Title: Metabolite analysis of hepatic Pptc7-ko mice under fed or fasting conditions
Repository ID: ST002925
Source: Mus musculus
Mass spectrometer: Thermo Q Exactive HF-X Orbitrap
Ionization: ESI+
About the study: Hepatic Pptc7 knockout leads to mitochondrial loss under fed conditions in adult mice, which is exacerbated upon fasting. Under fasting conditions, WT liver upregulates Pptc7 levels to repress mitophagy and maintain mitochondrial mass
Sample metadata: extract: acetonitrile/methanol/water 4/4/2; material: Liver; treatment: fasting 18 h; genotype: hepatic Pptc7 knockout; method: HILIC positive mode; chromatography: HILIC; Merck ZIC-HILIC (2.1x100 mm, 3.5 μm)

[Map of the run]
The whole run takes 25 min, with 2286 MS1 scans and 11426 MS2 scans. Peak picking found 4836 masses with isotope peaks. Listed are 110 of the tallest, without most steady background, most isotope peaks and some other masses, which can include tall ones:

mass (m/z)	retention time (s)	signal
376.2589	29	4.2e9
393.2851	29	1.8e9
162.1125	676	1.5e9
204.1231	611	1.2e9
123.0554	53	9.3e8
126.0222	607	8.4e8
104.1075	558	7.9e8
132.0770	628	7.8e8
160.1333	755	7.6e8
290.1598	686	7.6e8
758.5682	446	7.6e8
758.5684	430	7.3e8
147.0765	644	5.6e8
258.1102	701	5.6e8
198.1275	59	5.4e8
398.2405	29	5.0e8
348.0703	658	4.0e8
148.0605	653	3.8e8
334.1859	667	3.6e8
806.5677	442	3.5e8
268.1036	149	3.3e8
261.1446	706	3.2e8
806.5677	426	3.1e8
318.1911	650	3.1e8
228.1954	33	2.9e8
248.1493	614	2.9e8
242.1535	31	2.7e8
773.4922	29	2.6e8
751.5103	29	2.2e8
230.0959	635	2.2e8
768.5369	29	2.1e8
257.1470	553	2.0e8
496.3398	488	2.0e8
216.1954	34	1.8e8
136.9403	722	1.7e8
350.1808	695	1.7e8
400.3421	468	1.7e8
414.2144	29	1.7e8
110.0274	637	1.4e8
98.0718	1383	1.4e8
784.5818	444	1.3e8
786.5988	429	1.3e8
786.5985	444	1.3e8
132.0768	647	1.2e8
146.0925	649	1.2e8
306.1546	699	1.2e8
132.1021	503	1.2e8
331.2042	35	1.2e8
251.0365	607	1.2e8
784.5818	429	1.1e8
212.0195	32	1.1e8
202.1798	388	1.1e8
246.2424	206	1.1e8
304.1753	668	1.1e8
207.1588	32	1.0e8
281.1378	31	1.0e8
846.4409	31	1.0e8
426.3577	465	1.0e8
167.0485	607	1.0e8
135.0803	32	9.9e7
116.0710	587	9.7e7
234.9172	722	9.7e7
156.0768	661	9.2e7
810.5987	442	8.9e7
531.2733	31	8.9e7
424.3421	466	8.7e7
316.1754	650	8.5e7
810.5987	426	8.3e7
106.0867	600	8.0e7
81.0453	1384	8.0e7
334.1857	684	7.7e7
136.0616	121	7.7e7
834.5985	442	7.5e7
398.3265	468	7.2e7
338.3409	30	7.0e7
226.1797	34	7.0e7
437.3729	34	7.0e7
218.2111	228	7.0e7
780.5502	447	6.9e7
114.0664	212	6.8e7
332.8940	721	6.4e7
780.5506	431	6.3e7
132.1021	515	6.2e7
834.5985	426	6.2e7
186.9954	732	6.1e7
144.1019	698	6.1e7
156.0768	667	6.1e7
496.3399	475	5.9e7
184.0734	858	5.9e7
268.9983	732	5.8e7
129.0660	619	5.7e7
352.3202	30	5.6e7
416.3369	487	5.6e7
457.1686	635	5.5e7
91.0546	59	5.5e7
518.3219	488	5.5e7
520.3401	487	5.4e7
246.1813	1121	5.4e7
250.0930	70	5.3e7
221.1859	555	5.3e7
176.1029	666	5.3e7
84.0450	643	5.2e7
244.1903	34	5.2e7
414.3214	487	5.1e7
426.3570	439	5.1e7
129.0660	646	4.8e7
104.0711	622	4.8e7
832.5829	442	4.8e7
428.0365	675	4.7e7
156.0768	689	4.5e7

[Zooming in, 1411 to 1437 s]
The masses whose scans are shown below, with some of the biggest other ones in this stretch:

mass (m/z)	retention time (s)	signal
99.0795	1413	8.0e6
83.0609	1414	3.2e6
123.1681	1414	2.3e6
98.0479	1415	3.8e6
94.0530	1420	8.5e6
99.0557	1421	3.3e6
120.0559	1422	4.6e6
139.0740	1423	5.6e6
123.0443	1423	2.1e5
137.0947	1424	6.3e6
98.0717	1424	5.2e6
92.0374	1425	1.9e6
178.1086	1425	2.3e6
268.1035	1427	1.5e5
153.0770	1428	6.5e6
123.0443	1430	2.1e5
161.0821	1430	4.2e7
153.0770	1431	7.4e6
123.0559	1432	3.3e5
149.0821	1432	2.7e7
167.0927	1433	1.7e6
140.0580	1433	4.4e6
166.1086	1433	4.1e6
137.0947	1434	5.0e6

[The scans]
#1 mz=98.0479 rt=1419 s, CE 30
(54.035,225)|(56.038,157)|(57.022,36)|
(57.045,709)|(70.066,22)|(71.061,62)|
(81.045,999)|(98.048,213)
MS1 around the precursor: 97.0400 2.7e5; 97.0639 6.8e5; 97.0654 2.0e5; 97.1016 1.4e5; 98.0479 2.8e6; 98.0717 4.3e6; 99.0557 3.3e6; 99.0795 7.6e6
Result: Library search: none. No confident formula. Fragments with one fitting formula: 81.045 C4H5N2+, 57.045 C2H5N2+, 54.035 C3H4N+. The spectrum may be mixed.

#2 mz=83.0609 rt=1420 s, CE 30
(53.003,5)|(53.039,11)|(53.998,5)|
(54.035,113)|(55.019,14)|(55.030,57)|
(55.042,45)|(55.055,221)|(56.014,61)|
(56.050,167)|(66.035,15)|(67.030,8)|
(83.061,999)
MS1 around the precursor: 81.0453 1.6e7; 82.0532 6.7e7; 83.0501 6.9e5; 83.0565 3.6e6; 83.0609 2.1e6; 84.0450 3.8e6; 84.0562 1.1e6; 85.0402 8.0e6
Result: Ion formula probably C4H7N2+. Estimated probability 0.80. The spectrum may be mixed.
Structure candidates for C4H6N2 [M+H]+, most likely first:
- Fomepizole, Cc1cn[nH]c1 0.31
- propanimidoyl cyanide, CCC(=N)C#N 0.07
- 4-methylimidazole, Cc1cnc[nH]1 0.06
- 2-Methylimidazole, Cc1ncc[nH]1 0.05
- none of these 0.51
Annotated peaks:
- m/z 54.035 C3H4N+ (loss of CH3N)
- m/z 55.030 C2H3N2+ (loss of C2H4)
- m/z 56.050 C3H6N+ (loss of HCN)
- m/z 66.035 C4H4N+ (loss of NH3)
- m/z 83.061 C4H7N2+ (precursor)

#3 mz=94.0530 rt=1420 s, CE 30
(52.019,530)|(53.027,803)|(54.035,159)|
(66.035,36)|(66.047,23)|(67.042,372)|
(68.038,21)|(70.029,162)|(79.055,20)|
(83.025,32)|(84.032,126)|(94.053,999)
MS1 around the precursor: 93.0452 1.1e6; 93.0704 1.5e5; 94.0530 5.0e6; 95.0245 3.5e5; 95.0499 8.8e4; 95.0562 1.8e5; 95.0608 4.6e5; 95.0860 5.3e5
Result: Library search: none. No confident formula. Mass differences fit HCN to 67.042. Fragments with one fitting formula: 54.035 C3H4N+, 52.019 C3H2N+.

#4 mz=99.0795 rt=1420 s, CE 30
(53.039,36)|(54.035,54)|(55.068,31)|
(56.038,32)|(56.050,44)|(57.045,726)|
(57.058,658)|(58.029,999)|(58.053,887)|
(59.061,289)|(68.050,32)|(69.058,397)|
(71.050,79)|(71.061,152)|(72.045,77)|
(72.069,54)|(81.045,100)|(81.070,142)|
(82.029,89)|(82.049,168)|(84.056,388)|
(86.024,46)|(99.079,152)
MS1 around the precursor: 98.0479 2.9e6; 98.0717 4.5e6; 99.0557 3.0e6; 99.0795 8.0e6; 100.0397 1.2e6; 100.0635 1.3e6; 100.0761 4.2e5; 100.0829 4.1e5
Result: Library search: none. No confident formula. Fragments with one fitting formula: 81.070 C6H9+, 71.061 C3H7N2+, 71.050 C4H7O+, 59.061 C2H7N2+, 57.045 C2H5N2+, 54.035 C3H4N+.

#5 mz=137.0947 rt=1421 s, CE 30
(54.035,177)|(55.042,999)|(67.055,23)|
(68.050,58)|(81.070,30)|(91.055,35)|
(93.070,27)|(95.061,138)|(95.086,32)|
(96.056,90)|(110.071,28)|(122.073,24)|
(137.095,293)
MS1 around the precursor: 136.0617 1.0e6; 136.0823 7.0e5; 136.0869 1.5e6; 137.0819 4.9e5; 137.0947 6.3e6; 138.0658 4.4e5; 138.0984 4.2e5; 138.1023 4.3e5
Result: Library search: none. No confident formula. Fragments with one fitting formula: 95.061 C5H7N2+, 68.050 C4H6N+.

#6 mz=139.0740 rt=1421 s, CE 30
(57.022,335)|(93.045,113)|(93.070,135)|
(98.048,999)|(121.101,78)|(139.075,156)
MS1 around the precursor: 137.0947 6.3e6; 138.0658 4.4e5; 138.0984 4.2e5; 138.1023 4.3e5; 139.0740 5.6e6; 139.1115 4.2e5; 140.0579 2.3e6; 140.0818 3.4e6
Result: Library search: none. No confident formula. Fragments with one fitting formula: 93.070 C7H9+, 93.045 C5H5N2+.

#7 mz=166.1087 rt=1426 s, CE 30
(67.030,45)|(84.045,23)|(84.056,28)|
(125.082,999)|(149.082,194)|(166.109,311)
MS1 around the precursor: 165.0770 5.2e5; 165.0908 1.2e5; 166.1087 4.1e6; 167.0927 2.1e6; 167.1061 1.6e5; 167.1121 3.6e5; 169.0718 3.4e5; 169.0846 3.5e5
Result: The ion is C7H12N5+. Estimated probability 1.00.
Annotated peaks:
- m/z 67.030 C3H3N2+ (loss of C4H9N3)
- m/z 125.082 C5H9N4+ (loss of C2H3N)
- m/z 149.082 C7H9N4+ (loss of NH3)
- m/z 166.109 C7H12N5+ (precursor)

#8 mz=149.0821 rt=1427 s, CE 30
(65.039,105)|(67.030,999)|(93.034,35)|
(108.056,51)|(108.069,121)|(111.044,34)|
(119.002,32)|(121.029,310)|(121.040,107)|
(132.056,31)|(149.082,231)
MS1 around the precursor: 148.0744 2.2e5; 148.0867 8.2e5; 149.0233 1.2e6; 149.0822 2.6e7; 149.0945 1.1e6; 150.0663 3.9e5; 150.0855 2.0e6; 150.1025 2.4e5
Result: The ion is C7H9N4+. Estimated probability 0.98.
Structure candidates for C7H8N4 [M+H]+, most likely first:
- (2,6-dimethylpyrimidin-4-yl)cyanamide, Cc1cc(NC#N)nc(C)n1 0.40
- 5,7-dimethyl-[1,2,4]triazolo[1,5-a]pyrimidine, Cc1cc(C)n2ncnc2n1 0.08
- (4,6-Dimethylpyrimidin-2-yl)cyanamide, Cc1cc(C)nc(NC#N)n1 0.06
- none of these 0.46
Annotated peaks:
- m/z 65.039 C5H5+ (loss of C2H4N4)
- m/z 67.030 C3H3N2+ (loss of C4H6N2)
- m/z 108.056 C5H6N3+ (loss of C2H3N)
- m/z 108.069 C6H8N2+•
- m/z 149.082 C7H9N4+ (precursor)

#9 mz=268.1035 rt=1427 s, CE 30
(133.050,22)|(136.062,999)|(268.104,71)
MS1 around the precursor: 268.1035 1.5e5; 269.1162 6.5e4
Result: The ion is C10H14N5O4+. Estimated probability 1.00.
Structure candidates for C10H13N5O4 [M+H]+, most likely first:
- Adenosine, Nc1ncnc2c1ncn2C1OC(CO)C(O)C1O 0.27
- 2-(6-aminopurin-9-yl)-5-methoxyoxolane-3,4-diol, COC1OC(n2cnc3c(N)ncnc32)C(O)C1O 0.06
- 2-(hydroxymethyl)-5-(2-imino-1H-purin-9-yl)oxolane-3,4-diol, N=c1nc2c(c[nH]1)ncn2C1OC(CO)C(O)C1O 0.05
- none of these 0.62
Annotated peaks:
- m/z 136.062 C5H6N5+
- m/z 268.104 C10H14N5O4+ (precursor)

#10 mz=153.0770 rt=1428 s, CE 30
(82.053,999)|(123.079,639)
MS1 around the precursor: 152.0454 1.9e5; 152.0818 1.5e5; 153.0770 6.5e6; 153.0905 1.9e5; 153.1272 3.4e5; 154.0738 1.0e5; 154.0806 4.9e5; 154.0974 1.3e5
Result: C6H9N4O+; most likely C6H8N4O as [M+H]+. No structure assigned. Estimated probability 0.83.
Structure candidates for C6H8N4O [M+H]+, most likely first:
- 2-methyl-5-(nitrosomethyl)pyrimidin-4-amine, Cc1ncc(CN=O)c(N)n1 0.08
- N-(2,6-dimethylpyrimidin-4-yl)nitrous amide, Cc1cc(NN=O)nc(C)n1 0.04
- none of these 0.88

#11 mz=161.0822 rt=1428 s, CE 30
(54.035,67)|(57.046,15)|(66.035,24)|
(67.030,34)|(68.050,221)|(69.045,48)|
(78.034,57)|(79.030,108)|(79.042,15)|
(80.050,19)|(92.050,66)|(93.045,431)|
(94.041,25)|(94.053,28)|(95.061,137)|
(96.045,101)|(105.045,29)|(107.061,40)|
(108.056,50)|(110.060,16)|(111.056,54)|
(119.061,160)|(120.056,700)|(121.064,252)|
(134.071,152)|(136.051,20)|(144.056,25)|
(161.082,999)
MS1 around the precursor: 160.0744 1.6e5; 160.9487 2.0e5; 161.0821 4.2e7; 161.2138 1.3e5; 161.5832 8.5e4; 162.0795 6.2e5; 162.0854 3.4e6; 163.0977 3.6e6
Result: The ion is C8H9N4+. Estimated probability 1.00.
Annotated peaks:
- m/z 54.035 C3H4N+
- m/z 67.030 C3H3N2+ (loss of C5H6N2)
- m/z 68.050 C4H6N+ (loss of C4H3N3)
- m/z 69.045 C3H5N2+ (loss of C5H4N2)
- m/z 78.034 C5H4N+ (loss of C3H5N3)
- m/z 79.030 C4H3N2+ (loss of C4H6N2)
- m/z 92.050 C6H6N+ (loss of C2H3N3)
- m/z 93.045 C5H5N2+ (loss of C3H4N2)
- m/z 95.061 C5H7N2+ (loss of C3H2N2)
- m/z 105.045 C6H5N2+ (loss of C2H4N2)
- m/z 107.061 C6H7N2+ (loss of C2H2N2)
- m/z 108.056 C5H6N3+ (loss of C3H3N)
- m/z 119.061 C7H7N2+ (loss of CH2N2)
- m/z 120.056 C6H6N3+ (loss of C2H3N)
- m/z 121.064 C6H7N3+•
- m/z 134.071 C7H8N3+ (loss of HCN)
- m/z 161.082 C8H9N4+ (precursor)

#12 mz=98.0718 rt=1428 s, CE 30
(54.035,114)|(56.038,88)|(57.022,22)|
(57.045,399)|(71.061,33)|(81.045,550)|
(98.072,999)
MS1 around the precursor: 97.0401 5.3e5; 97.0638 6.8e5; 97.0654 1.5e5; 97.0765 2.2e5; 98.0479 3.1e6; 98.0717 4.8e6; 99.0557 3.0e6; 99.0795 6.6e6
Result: The ion is C4H8N3+. Estimated probability 1.00.
Annotated peaks:
- m/z 54.035 C3H4N+ (loss of CH4N2)
- m/z 57.045 C2H5N2+ (loss of C2H3N)
- m/z 71.061 C3H7N2+ (loss of HCN)
- m/z 81.045 C4H5N2+ (loss of NH3)
- m/z 98.072 C4H8N3+ (precursor)

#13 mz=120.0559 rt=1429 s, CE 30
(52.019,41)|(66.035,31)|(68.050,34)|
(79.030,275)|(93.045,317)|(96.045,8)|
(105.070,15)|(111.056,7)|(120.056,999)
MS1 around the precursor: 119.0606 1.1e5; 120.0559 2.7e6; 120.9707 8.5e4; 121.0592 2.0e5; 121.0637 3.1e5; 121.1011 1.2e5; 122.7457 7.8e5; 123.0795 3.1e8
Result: The ion is C6H6N3+. Estimated probability 1.00.
Annotated peaks:
- m/z 52.019 C3H2N+ (loss of C3H4N2)
- m/z 66.035 C4H4N+ (loss of C2H2N2)
- m/z 79.030 C4H3N2+ (loss of C2H3N)
- m/z 93.045 C5H5N2+ (loss of HCN)
- m/z 120.056 C6H6N3+ (precursor)

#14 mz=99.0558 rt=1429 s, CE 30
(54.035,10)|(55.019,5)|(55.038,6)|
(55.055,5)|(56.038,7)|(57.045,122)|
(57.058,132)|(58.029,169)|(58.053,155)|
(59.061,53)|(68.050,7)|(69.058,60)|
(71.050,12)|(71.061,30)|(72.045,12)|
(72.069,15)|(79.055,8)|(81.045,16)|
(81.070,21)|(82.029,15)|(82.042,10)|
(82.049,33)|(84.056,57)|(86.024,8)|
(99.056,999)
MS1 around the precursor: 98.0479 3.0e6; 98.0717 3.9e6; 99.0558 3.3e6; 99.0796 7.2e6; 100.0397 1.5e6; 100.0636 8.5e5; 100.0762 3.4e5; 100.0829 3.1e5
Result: The ion is C4H7N2O+. Possibly formed in the source. Estimated probability 0.91.
Annotated peaks:
- m/z 54.035 C3H4N+ (loss of CH3NO)
- m/z 57.045 C2H5N2+ (loss of C2H2O)
- m/z 58.029 C2H4NO+ (loss of C2H3N)
- m/z 71.061 C3H7N2+ (loss of CO)
- m/z 72.045 C3H6NO+ (loss of HCN)
- m/z 81.045 C4H5N2+ (loss of H2O)
- m/z 82.029 C4H4NO+ (loss of NH3)
- m/z 99.056 C4H7N2O+ (precursor)

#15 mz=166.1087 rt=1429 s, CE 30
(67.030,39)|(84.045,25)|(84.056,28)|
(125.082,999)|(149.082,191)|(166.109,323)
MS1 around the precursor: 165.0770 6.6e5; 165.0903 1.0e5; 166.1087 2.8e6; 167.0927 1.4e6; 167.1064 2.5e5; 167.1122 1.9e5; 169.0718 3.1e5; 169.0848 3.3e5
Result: The ion is C7H12N5+. Estimated probability 1.00.
Annotated peaks:
- m/z 125.082 C5H9N4+ (loss of C2H3N)
- m/z 149.082 C7H9N4+ (loss of NH3)
- m/z 166.109 C7H12N5+ (precursor)

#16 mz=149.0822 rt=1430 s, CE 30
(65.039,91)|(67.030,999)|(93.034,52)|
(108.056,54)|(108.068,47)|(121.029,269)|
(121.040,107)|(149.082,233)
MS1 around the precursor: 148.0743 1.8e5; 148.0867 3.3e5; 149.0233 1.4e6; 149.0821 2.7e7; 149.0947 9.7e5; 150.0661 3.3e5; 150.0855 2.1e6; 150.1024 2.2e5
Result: The ion is C7H9N4+. Estimated probability 0.98.
Annotated peaks:
- m/z 65.039 C5H5+ (loss of C2H4N4)
- m/z 67.030 C3H3N2+ (loss of C4H6N2)
- m/z 108.056 C5H6N3+ (loss of C2H3N)
- m/z 149.082 C7H9N4+ (precursor)

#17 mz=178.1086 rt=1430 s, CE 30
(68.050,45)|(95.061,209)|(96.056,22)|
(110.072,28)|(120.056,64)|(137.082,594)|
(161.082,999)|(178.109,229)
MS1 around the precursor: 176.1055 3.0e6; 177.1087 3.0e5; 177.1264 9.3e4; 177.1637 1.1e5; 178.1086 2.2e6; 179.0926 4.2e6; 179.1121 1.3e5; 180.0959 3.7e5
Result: The ion is C8H12N5+. Estimated probability 1.00.
Annotated peaks:
- m/z 68.050 C4H6N+
- m/z 95.061 C5H7N2+ (loss of C3H5N3)
- m/z 120.056 C6H6N3+ (loss of C2H6N2)
- m/z 137.082 C6H9N4+ (loss of C2H3N)
- m/z 161.082 C8H9N4+ (loss of NH3)
- m/z 178.109 C8H12N5+ (precursor)

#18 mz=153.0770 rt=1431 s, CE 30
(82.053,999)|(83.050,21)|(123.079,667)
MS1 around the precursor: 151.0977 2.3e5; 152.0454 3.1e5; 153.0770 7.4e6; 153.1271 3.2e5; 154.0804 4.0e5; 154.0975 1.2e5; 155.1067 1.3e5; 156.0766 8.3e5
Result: C6H9N4O+; most likely C6H8N4O as [M+H]+. No structure assigned. Estimated probability 0.83.
Structure candidates for C6H8N4O [M+H]+, most likely first:
- 2-methyl-5-(nitrosomethyl)pyrimidin-4-amine, Cc1ncc(CN=O)c(N)n1 0.08
- N-(2,6-dimethylpyrimidin-4-yl)nitrous amide, Cc1cc(NN=O)nc(C)n1 0.04
- none of these 0.88

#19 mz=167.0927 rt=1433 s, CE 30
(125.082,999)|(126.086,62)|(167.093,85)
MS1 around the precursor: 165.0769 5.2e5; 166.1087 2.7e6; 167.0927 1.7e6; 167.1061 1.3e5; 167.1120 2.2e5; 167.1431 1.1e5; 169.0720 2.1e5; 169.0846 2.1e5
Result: C7H11N4O+; most likely C7H10N4O as [M+H]+. No structure assigned. Estimated probability 0.78. Likely class: Organonitrogen compounds.
Structure candidates for C7H10N4O [M+H]+, most likely first:
- CC(=O)Nc1nc(C)nc(C)n1 (in silico) 0.09
- CC(=O)Nc1nnc(C)c(C)n1 (in silico) 0.07
- none of these 0.84
Annotated peaks:
- m/z 125.082 C5H9N4+ (loss of C2H2O)
- m/z 167.093 C7H11N4O+ (precursor)

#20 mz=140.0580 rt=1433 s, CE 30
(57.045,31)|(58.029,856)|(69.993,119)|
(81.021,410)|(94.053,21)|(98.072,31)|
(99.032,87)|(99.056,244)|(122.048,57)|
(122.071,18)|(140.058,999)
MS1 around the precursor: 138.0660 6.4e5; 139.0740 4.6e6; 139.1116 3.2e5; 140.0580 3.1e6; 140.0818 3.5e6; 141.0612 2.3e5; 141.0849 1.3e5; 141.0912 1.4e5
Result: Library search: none. No confident formula. Fragments with one fitting formula: 99.056 C4H7N2O+. The spectrum may be mixed.

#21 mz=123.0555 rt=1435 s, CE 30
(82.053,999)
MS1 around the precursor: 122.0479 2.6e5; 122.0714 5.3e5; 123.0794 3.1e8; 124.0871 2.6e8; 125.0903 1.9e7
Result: Ion formula probably C6H7N2O+. Estimated probability 0.84. The spectrum may be mixed.
Structure candidates for C6H6N2O [M+H]+, most likely first:
- 3-(1H-imidazol-2-yl)prop-1-en-1-one, O=C=CCc1ncc[nH]1 0.11
- 3-(1H-imidazol-5-yl)prop-1-en-1-one, O=C=CCc1cnc[nH]1 0.04
- Nicotinamide, NC(=O)c1cccnc1 0.04
- 2-(1,3-oxazol-5-yl)propanenitrile, CC(C#N)c1cnco1 0.03
- none of these 0.78

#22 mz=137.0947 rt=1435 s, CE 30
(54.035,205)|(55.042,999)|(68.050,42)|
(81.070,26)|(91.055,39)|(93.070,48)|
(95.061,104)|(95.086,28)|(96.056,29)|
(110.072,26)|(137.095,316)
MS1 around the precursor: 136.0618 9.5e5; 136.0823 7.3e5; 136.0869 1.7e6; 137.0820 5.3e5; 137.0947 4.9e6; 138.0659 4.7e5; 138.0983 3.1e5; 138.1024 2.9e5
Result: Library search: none. No confident formula. Fragments with one fitting formula: 95.061 C5H7N2+.

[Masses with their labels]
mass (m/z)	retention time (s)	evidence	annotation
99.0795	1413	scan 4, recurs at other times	no label (perhaps background, or a peak's tail)
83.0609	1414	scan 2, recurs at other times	tentatively C4H7N2+ (the spectrum may be mixed) (perhaps background, or a peak's tail)
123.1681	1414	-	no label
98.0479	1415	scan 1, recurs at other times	no label (perhaps background, or a peak's tail)
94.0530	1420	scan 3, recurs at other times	no label (perhaps background, or a peak's tail)
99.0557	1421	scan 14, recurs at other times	probably C4H7N2O+ (perhaps background, or a peak's tail)
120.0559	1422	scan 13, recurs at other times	C6H6N3+ (perhaps background, or a peak's tail)
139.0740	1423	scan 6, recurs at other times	no label (perhaps background, or a peak's tail)
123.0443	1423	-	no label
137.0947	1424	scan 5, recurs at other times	no label (perhaps background, or a peak's tail)
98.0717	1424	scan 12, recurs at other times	C4H8N3+ (perhaps background, or a peak's tail)
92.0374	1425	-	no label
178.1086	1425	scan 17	C8H12N5+
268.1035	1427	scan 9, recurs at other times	C10H14N5O4+ (perhaps background, or a peak's tail)
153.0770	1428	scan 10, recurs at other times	probably C6H8N4O [M+H]+ (perhaps background, or a peak's tail)
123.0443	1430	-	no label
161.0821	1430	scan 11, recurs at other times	C8H9N4+ (perhaps background, or a peak's tail)
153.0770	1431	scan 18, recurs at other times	probably C6H8N4O [M+H]+ (perhaps background, or a peak's tail)
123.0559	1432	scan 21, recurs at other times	tentatively C6H7N2O+ (the spectrum may be mixed) (perhaps background, or a peak's tail)
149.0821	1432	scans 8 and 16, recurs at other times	C7H9N4+ (perhaps background, or a peak's tail)
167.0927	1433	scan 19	probably C7H10N4O [M+H]+
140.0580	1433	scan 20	no label
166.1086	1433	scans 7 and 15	C7H12N5+
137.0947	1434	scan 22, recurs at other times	no label (perhaps background, or a peak's tail)